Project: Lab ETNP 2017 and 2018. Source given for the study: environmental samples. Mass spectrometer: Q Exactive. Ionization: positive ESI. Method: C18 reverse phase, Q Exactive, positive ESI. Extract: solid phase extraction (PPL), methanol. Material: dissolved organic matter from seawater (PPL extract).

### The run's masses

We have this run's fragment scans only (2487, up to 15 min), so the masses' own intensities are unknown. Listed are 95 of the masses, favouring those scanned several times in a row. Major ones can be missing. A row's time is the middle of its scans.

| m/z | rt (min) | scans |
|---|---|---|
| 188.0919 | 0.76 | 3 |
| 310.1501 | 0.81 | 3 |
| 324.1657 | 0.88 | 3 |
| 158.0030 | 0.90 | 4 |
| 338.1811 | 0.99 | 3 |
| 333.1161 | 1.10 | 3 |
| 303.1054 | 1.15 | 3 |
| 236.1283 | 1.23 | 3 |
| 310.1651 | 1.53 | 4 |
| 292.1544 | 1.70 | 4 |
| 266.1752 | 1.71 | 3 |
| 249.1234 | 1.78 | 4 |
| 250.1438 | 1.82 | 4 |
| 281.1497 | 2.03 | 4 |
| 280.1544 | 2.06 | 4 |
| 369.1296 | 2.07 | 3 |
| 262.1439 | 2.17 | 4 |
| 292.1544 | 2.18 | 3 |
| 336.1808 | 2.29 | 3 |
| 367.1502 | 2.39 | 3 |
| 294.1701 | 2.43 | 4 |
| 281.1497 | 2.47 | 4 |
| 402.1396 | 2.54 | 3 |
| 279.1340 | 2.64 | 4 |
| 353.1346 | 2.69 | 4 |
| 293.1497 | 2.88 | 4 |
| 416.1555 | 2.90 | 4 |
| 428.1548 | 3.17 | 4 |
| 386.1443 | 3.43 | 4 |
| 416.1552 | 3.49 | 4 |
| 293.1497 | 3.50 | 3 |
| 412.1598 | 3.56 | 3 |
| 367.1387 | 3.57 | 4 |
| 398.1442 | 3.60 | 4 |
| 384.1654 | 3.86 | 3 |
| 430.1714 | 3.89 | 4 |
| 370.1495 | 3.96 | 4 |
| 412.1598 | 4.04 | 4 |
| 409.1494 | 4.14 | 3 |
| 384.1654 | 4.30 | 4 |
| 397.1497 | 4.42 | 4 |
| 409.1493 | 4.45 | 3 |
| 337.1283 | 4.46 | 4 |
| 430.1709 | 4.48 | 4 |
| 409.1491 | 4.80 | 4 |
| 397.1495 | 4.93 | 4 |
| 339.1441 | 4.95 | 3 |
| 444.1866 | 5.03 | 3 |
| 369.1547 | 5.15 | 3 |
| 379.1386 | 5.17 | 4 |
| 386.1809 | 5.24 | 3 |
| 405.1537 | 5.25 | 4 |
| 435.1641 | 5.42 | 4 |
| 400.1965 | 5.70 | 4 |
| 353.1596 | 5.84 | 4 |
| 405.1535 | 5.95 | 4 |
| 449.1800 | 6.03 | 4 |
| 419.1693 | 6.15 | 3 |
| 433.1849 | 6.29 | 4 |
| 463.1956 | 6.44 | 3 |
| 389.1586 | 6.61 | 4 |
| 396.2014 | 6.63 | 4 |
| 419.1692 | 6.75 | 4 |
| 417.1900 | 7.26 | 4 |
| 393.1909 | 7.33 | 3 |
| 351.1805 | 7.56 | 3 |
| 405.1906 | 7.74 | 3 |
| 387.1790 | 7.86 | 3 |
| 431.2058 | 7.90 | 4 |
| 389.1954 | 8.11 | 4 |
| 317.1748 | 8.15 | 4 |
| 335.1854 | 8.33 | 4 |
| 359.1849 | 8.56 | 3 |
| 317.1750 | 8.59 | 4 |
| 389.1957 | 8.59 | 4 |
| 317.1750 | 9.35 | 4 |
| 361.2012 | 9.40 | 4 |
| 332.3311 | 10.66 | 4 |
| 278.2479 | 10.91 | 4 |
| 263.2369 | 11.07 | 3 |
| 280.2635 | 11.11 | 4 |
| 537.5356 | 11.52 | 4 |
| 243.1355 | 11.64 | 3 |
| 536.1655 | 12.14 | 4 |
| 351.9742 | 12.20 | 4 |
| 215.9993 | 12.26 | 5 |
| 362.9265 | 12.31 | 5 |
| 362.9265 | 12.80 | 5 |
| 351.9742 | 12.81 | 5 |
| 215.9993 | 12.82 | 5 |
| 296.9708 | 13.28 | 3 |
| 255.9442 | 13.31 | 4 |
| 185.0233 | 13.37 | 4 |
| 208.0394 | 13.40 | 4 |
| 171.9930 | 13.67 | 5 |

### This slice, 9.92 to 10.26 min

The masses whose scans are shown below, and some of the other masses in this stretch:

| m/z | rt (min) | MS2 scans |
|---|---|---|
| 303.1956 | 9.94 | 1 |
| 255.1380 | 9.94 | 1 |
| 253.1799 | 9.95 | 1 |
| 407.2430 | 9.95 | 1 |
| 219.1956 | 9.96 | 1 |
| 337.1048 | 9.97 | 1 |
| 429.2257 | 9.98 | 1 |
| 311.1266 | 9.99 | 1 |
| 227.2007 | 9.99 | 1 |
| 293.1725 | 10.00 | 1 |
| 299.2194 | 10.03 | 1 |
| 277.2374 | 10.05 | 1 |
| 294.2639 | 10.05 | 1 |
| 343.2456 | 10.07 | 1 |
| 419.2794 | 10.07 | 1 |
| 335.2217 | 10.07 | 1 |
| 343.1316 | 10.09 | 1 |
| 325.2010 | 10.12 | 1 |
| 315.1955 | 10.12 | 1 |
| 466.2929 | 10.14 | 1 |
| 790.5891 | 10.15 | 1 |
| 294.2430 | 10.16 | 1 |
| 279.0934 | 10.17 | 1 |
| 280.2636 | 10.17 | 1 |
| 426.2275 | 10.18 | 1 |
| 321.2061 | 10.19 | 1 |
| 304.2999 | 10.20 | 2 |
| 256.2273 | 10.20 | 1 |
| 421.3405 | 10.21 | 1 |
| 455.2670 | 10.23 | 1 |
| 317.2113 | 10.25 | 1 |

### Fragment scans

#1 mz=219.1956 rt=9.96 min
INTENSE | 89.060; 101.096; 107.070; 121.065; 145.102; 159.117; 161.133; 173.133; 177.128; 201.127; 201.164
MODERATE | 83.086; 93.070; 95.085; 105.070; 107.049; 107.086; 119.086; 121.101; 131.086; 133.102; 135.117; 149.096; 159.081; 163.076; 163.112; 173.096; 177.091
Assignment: Composition C12H27O3+; not identified further. A better scan would help confirm this.

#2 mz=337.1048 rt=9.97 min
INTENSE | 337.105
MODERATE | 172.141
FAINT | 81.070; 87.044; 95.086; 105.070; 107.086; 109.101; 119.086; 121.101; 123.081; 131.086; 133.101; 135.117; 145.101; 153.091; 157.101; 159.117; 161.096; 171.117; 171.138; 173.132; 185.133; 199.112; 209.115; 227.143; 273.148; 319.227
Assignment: Ion formula probably C18H18NaO5+. A better scan would help confirm this. (p = 0.72).
Peak assignments: 81.070: C6H9+ | 87.044: C4H7O2+ | 95.086: C7H11+ | 105.070: C8H9+ | 107.086: C8H11+ | 109.101: C8H13+ | 119.086: C9H11+ | 121.101: C9H13+ | 123.081: C8H11O+ | 131.086: C10H11+ | 133.101: C10H13+ | 135.117: C10H15+ | 145.101: C11H13+ (C7H5NaO5 lost) | 153.091: C9H13O2+ (C9H5NaO3 lost) | 157.101: C12H13+ (C6H5NaO5 lost) | 159.117: C12H15+ (C6H3NaO5 lost) | 161.096: C11H13O+ (C7H5NaO4 lost) | 171.117: C13H15+ (C5H3NaO5 lost) | 185.133: C14H17+ (C4HNaO5 lost) | 199.112: C14H15O+ (C4H3NaO4 lost) | 337.105: C18H18NaO5+ (precursor)

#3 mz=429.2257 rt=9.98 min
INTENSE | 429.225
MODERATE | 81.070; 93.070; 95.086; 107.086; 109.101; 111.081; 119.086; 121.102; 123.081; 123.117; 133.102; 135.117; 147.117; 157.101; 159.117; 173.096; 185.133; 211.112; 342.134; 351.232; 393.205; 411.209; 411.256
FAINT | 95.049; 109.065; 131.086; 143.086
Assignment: Ion formula probably C25H33O6+. A better scan would help confirm this. (p = 0.68).
Peak assignments: 81.070: C6H9+ | 93.070: C7H9+ | 95.049: C6H7O+ | 95.086: C7H11+ | 107.086: C8H11+ | 109.065: C7H9O+ | 109.101: C8H13+ | 111.081: C7H11O+ | 119.086: C9H11+ | 121.102: C9H13+ | 123.081: C8H11O+ | 123.117: C9H15+ | 131.086: C10H11+ | 133.102: C10H13+ | 135.117: C10H15+ | 143.086: C11H11+ | 147.117: C11H15+ | 157.101: C12H13+ | 159.117: C12H15+ | 173.096: C12H13O+ | 185.133: C14H17+ | 211.112: C15H15O+ | 351.232: C24H31O2+ (CH2O4 lost) | 393.205: C25H29O4+ (2 H2O lost) | 429.225: C25H33O6+ (precursor)

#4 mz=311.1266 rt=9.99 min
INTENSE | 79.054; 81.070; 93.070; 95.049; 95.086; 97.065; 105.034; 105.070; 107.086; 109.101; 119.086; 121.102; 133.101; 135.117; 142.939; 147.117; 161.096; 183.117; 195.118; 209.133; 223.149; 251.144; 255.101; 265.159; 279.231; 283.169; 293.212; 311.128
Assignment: Ion formula probably C19H19O4+. May be an in-source fragment. (p = 0.62).
Peak assignments: 79.054: C6H7+ | 81.070: C6H9+ | 93.070: C7H9+ | 95.049: C6H7O+ | 95.086: C7H11+ | 97.065: C6H9O+ | 105.034: C7H5O+ | 105.070: C8H9+ | 107.086: C8H11+ | 109.101: C8H13+ | 119.086: C9H11+ (C10H8O4 lost) | 121.102: C9H13+ (C10H6O4 lost) | 133.101: C10H13+ (C9H6O4 lost) | 147.117: C11H15+ (C8H4O4 lost) | 161.096: C11H13O+ (C8H6O3 lost) | 183.117: C14H15+ (C5H4O4 lost) | 195.118: C15H15+ (C4H4O4 lost) | 209.133: C16H17+ (C3H2O4 lost) | 223.149: C17H19+ (C2O4 lost) | 255.101: C16H15O3+ (C3H4O lost) | 311.128: C19H19O4+ (precursor)

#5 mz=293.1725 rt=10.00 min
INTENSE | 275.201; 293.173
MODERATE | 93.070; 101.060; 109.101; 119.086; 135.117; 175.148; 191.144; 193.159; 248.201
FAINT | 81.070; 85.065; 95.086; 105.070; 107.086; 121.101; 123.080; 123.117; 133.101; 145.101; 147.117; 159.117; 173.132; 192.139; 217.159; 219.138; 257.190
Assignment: Likely formula C15H26O4 ([M+Na]+, ion C15H26NaO4+). (p = 0.86).
Peak assignments: 81.070: C6H9+ | 85.065: C5H9O+ | 93.070: C7H9+ | 95.086: C7H11+ (C8H15NaO4 lost) | 101.060: C5H9O2+ (C10H17NaO2 lost) | 105.070: C8H9+ | 107.086: C8H11+ (C7H15NaO4 lost) | 109.101: C8H13+ (C7H13NaO4 lost) | 119.086: C9H11+ | 121.101: C9H13+ (C6H13NaO4 lost) | 123.080: C8H11O+ (C7H15NaO3 lost) | 123.117: C9H15+ (C6H11NaO4 lost) | 133.101: C10H13+ | 135.117: C10H15+ (C5H11NaO4 lost) | 145.101: C11H13+ | 147.117: C11H15+ | 159.117: C12H15+ | 173.132: C13H17+ | 175.148: C13H19+ | 191.144: C13H19O+ | 193.159: C13H21O+ (C2H5NaO3 lost) | 217.159: C15H21O+ | 219.138: C14H19O2+ | 293.173: C15H26NaO4+ (precursor)

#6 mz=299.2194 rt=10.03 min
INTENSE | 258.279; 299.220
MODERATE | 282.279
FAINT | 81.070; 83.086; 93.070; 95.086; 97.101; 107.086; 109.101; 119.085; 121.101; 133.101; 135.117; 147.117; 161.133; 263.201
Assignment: Composition C15H32NaO4+; not identified further. Another ion of the same compound would help confirm this.

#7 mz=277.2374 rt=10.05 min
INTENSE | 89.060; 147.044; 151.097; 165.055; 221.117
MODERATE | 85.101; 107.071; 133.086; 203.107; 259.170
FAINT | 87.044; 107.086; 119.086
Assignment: [M+H]+ of C15H32O4; best candidate, uncertain: 2-[2-(2-nonoxyethoxy)ethoxy]ethanol, CCCCCCCCCOCCOCCOCCO.

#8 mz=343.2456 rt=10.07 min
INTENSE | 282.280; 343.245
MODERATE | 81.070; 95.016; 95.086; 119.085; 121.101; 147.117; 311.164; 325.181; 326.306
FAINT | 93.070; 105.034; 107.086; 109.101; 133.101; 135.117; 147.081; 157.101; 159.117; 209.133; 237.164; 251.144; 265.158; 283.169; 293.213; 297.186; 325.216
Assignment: Composition C17H36NaO5+; not identified further. Another ion of the same compound would help confirm this.

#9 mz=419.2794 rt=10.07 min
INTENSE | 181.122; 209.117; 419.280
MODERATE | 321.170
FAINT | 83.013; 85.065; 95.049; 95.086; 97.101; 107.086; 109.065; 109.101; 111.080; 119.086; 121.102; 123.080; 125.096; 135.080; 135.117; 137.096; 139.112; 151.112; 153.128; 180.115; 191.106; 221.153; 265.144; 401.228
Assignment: Likely smenopyrone, CCc1oc(C(C)C(O)C(C)C2=C(C)C(=O)C(C)C(C(C)CC)O2)c(C)c(=O)c1C or a close isomer (C25H38O5, [M+H]+). (p = 0.78). Likely class: Prenol lipids.
Peak assignments: 85.065: C5H9O+ | 95.086: C7H11+ | 97.101: C7H13+ | 107.086: C8H11+ | 109.065: C7H9O+ | 109.101: C8H13+ | 123.080: C8H11O+ | 125.096: C8H13O+ | 135.080: C9H11O+ | 137.096: C9H13O+ | 139.112: C9H15O+ | 151.112: C10H15O+ | 153.128: C10H17O+ | 181.122: C11H17O2+ | 191.106: C12H15O2+ | 209.117: C12H17O3+ | 221.153: C14H21O2+ (C11H18O3 lost) | 321.170: C18H25O5+ (C7H14 lost) | 419.280: C25H39O5+ (precursor)
Ranked candidates for C25H38O5 [M+H]+: smenopyrone, CCc1oc(C(C)C(O)C(C)C2=C(C)C(=O)C(C)C(C(C)CC)O2)c(C)c(=O)c1C (40%) | other (60%)

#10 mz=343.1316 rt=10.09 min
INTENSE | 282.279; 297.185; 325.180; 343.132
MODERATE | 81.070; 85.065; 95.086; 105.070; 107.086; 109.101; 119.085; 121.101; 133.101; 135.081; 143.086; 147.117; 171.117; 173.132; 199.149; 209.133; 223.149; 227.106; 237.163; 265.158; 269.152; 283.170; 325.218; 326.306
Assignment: Fragments with one fitting formula: 173.132 C13H17+, 171.117 C13H15+, 147.117 C11H15+, 143.086 C11H11+, 135.081 C9H11O+, 133.101 C10H13+, 121.101 C9H13+, 119.085 C9H11+, 109.101 C8H13+, 107.086 C8H11+, 105.070 C8H9+, 95.086 C7H11+, 85.065 C5H9O+, 81.070 C6H9+.

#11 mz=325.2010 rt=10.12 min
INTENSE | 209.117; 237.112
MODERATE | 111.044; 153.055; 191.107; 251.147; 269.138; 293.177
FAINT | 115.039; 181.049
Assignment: Likely formula C18H28O5 ([M+H]+, ion C18H29O5+). (p = 0.84).
Peak assignments: 111.044: C6H7O2+ | 153.055: C8H9O3+ (C10H20O2 lost) | 181.049: C9H9O4+ (C9H20O lost) | 191.107: C12H15O2+ (C6H14O3 lost) | 209.117: C12H17O3+ (C6H12O2 lost) | 237.112: C13H17O4+ (C5H12O lost) | 269.138: C14H21O5+ (C4H8 lost)

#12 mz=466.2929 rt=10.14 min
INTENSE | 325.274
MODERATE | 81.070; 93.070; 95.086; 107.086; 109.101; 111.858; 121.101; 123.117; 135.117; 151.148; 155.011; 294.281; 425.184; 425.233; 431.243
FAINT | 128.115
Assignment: Lipid: LPE 17:1 (C22H44NO7P, [M+H]+).
Peak assignments: 81.070: C6H9+ | 93.070: C7H9+ | 95.086: C7H11+ | 107.086: C8H11+ | 109.101: C8H13+ | 121.101: C9H13+ | 123.117: C9H15+ | 135.117: C10H15+ | 151.148: C11H19+ | 155.011: C3H8O5P+ | 325.274: C20H37O3+ (C2H8NO4P lost)

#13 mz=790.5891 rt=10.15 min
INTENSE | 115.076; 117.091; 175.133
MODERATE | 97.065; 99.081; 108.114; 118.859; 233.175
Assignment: [M+NH4]+ of C39H80O14, probably CC(O)COC(C)COC(C)COC(C)COC(C)COC(C)COC(C)COC(C)COC(C)COC(C)COC(C)COC(C)COC(C)CO. (p = 0.75). Likely class: Organooxygen compounds.
Peak assignments: 97.065: C6H9O+ | 99.081: C6H11O+ | 115.076: C6H11O2+ | 117.091: C6H13O2+ | 175.133: C9H19O3+ | 233.175: C12H25O4+
Ranked candidates for C39H80O14 [M+NH4]+: CC(O)COC(C)COC(C)COC(C)COC(C)COC(C)COC(C)COC(C)COC(C)COC(C)COC(C)COC(C)COC(C)CO (75%) | other (25%)

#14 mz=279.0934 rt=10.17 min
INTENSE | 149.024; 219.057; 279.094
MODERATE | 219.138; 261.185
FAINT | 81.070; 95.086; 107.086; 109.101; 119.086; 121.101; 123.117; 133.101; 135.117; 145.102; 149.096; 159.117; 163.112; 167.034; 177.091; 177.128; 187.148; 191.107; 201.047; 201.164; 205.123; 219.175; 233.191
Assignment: Composition C18H16OP+; not identified further. A better scan would help confirm this.

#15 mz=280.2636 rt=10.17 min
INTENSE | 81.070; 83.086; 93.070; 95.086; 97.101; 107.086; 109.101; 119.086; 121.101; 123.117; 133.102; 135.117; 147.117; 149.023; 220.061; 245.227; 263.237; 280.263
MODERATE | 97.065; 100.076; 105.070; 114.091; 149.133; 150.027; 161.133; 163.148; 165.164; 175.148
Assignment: Probably FA 18:2 amide, C18H33NO, as [M+H]+. (p = 0.78).
Peak assignments: 81.070: C6H9+ (C12H25NO lost) | 83.086: C6H11+ (C12H23NO lost) | 93.070: C7H9+ (C11H25NO lost) | 95.086: C7H11+ (C11H23NO lost) | 97.065: C6H9O+ (C12H25N lost) | 97.101: C7H13+ (C11H21NO lost) | 100.076: C5H10NO+ (C13H24 lost) | 105.070: C8H9+ | 107.086: C8H11+ (C10H23NO lost) | 109.101: C8H13+ (C10H21NO lost) | 114.091: C6H12NO+ (C12H22 lost) | 119.086: C9H11+ | 121.101: C9H13+ (C9H21NO lost) | 123.117: C9H15+ (C9H19NO lost) | 133.102: C10H13+ | 135.117: C10H15+ (C8H19NO lost) | 147.117: C11H15+ | 149.133: C11H17+ (C7H17NO lost) | 163.148: C12H19+ (C6H15NO lost) | 165.164: C12H21+ (C6H13NO lost) | 245.227: C18H29+ (H2O + NH3 lost) | 263.237: C18H31O+ (NH3 lost) | 280.263: C18H34NO+ (precursor)

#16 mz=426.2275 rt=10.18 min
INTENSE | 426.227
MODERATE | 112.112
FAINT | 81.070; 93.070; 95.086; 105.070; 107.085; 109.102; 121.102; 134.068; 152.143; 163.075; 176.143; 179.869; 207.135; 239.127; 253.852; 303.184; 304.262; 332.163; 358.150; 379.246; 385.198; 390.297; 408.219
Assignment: Ion formula probably C25H32NO5+. (p = 0.68).
Peak assignments: 81.070: C6H9+ | 93.070: C7H9+ | 95.086: C7H11+ | 105.070: C8H9+ | 107.085: C8H11+ | 109.102: C8H13+ | 112.112: C7H14N+ | 121.102: C9H13+ | 152.143: C10H18N+ | 163.075: C10H11O2+ | 176.143: C12H18N+ | 239.127: C13H19O4+ (C12H13NO lost) | 332.163: C19H24O5+• | 408.219: C25H30NO4+ (H2O lost) | 426.227: C25H32NO5+ (precursor)

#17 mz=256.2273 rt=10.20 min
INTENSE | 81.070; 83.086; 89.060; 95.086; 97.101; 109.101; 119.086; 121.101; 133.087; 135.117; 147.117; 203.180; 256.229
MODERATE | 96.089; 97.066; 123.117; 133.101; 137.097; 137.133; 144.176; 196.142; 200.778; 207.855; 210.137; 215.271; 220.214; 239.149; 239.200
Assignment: Likely formula C15H26O2 ([M+NH4]+, ion C15H30NO2+). (p = 0.83).
Peak assignments: 81.070: C6H9+ (C9H21NO2 lost) | 83.086: C6H11+ (C9H19NO2 lost) | 95.086: C7H11+ (C8H19NO2 lost) | 97.066: C6H9O+ (C9H21NO lost) | 97.101: C7H13+ (C8H17NO2 lost) | 109.101: C8H13+ (C7H17NO2 lost) | 119.086: C9H11+ | 121.101: C9H13+ | 123.117: C9H15+ (C6H15NO2 lost) | 133.101: C10H13+ | 135.117: C10H15+ | 137.097: C9H13O+ | 137.133: C10H17+ (C5H13NO2 lost) | 203.180: C15H23+ (2 H2O + NH3 lost) | 239.200: C15H27O2+ (NH3 lost) | 256.229: C15H30NO2+ (precursor)

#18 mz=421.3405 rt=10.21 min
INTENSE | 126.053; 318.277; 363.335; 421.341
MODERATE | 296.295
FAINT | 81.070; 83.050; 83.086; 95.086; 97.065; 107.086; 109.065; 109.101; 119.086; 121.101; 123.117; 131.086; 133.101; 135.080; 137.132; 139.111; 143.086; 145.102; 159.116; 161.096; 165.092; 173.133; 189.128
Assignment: Likely pendecamaine, CCCCCCCCCCCCCCCC(=O)NCCC[N+](C)(C)CC(=O)[O-] or a close isomer (C23H46N2O3, [M+Na]+). (p = 0.75).
Peak assignments: 81.070: C6H9+ | 83.050: C5H7O+ | 83.086: C6H11+ | 95.086: C7H11+ | 97.065: C6H9O+ | 107.086: C8H11+ | 109.065: C7H9O+ | 109.101: C8H13+ | 119.086: C9H11+ | 121.101: C9H13+ | 123.117: C9H15+ | 126.053: C4H9NNaO2+ | 131.086: C10H11+ | 133.101: C10H13+ | 135.080: C9H11O+ | 137.132: C10H17+ | 139.111: C9H15O+ | 143.086: C11H11+ | 145.102: C11H13+ | 159.116: C12H15+ | 161.096: C11H13O+ | 165.092: C10H13O2+ | 173.133: C13H17+ | 189.128: C13H17O+ | 296.295: C19H38NO+ (C4H8NNaO2 lost) | 318.277: C19H37NNaO+ (C4H9NO2 lost) | 363.335: C21H44N2NaO+ (C2H2O2 lost) | 421.341: C23H46N2NaO3+ (precursor)

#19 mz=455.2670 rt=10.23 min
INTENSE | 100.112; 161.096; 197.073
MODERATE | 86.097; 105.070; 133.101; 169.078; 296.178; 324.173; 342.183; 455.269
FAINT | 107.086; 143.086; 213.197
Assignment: Fragments with one fitting formula: 133.101 C10H13+, 105.070 C8H9+, 100.112 C6H14N+, 86.097 C5H12N+.

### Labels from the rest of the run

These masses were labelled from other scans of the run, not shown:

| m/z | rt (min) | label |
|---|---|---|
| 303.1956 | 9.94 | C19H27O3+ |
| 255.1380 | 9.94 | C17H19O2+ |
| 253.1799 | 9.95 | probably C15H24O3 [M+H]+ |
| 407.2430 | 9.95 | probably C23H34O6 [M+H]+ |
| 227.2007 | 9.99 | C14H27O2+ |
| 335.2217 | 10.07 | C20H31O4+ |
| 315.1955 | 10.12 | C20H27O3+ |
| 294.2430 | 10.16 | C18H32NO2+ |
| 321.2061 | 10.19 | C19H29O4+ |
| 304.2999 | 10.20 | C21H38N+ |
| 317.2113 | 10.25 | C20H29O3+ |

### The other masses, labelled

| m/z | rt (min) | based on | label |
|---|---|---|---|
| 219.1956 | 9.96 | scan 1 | probably C12H27O3+ |
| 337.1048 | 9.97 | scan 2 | tentatively C18H18NaO5+ |
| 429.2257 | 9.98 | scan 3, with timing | tentatively C25H33O6+, though it may just be [M+Na]+ of the molecule that gives 407.2430 (C23H34O6) |
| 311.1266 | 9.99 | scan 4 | tentatively C19H19O4+ |
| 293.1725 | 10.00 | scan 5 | probably C15H26O4 [M+Na]+ |
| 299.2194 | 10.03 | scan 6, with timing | probably [M+Na]+ of the molecule that gives 277.2374 (tentatively 2-[2-(2-nonoxyethoxy)ethoxy]ethanol), usually a lab contaminant |
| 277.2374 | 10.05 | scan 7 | tentatively 2-[2-(2-nonoxyethoxy)ethoxy]ethanol, C15H32O4 [M+H]+, usually a lab contaminant |
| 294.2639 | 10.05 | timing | probably [M+NH4]+ of the molecule that gives 277.2374 (tentatively 2-[2-(2-nonoxyethoxy)ethoxy]ethanol), usually a lab contaminant |
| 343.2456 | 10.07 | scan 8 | probably C17H36NaO5+ |
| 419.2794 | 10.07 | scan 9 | likely smenopyrone or an isomer, C25H38O5 [M+H]+ |
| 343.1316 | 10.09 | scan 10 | no label |
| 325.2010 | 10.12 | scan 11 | probably C18H28O5 [M+H]+ |
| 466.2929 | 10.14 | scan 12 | LPE 17:1, C22H44NO7P [M+H]+ |
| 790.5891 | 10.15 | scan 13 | likely CC(O)COC(C)COC(C)COC(C)COC(C)COC(C)COC(C)COC(C)COC(C)COC(C)COC(C)COC(C)COC(C)CO, C39H80O14 [M+NH4]+, usually a lab contaminant |
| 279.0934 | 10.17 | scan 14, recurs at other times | probably C18H16OP+ (perhaps background, or a peak's tail) |
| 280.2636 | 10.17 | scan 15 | likely FA 18:2 amide, C18H33NO [M+H]+ |
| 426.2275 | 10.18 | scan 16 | tentatively C25H32NO5+ |
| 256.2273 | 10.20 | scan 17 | probably C15H26O2 [M+NH4]+ |
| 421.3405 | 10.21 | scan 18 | likely pendecamaine or an isomer, C23H46N2O3 [M+Na]+, usually a lab contaminant |
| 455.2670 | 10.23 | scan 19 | no label |

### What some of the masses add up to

- At 10.05 min, 3 masses probably come from one molecule, tentatively 2-[2-(2-nonoxyethoxy)ethoxy]ethanol (C15H32O4), usually a lab contaminant: 277.2374 [M+H]+, 299.2194 [M+Na]+ and 294.2639 [M+NH4]+.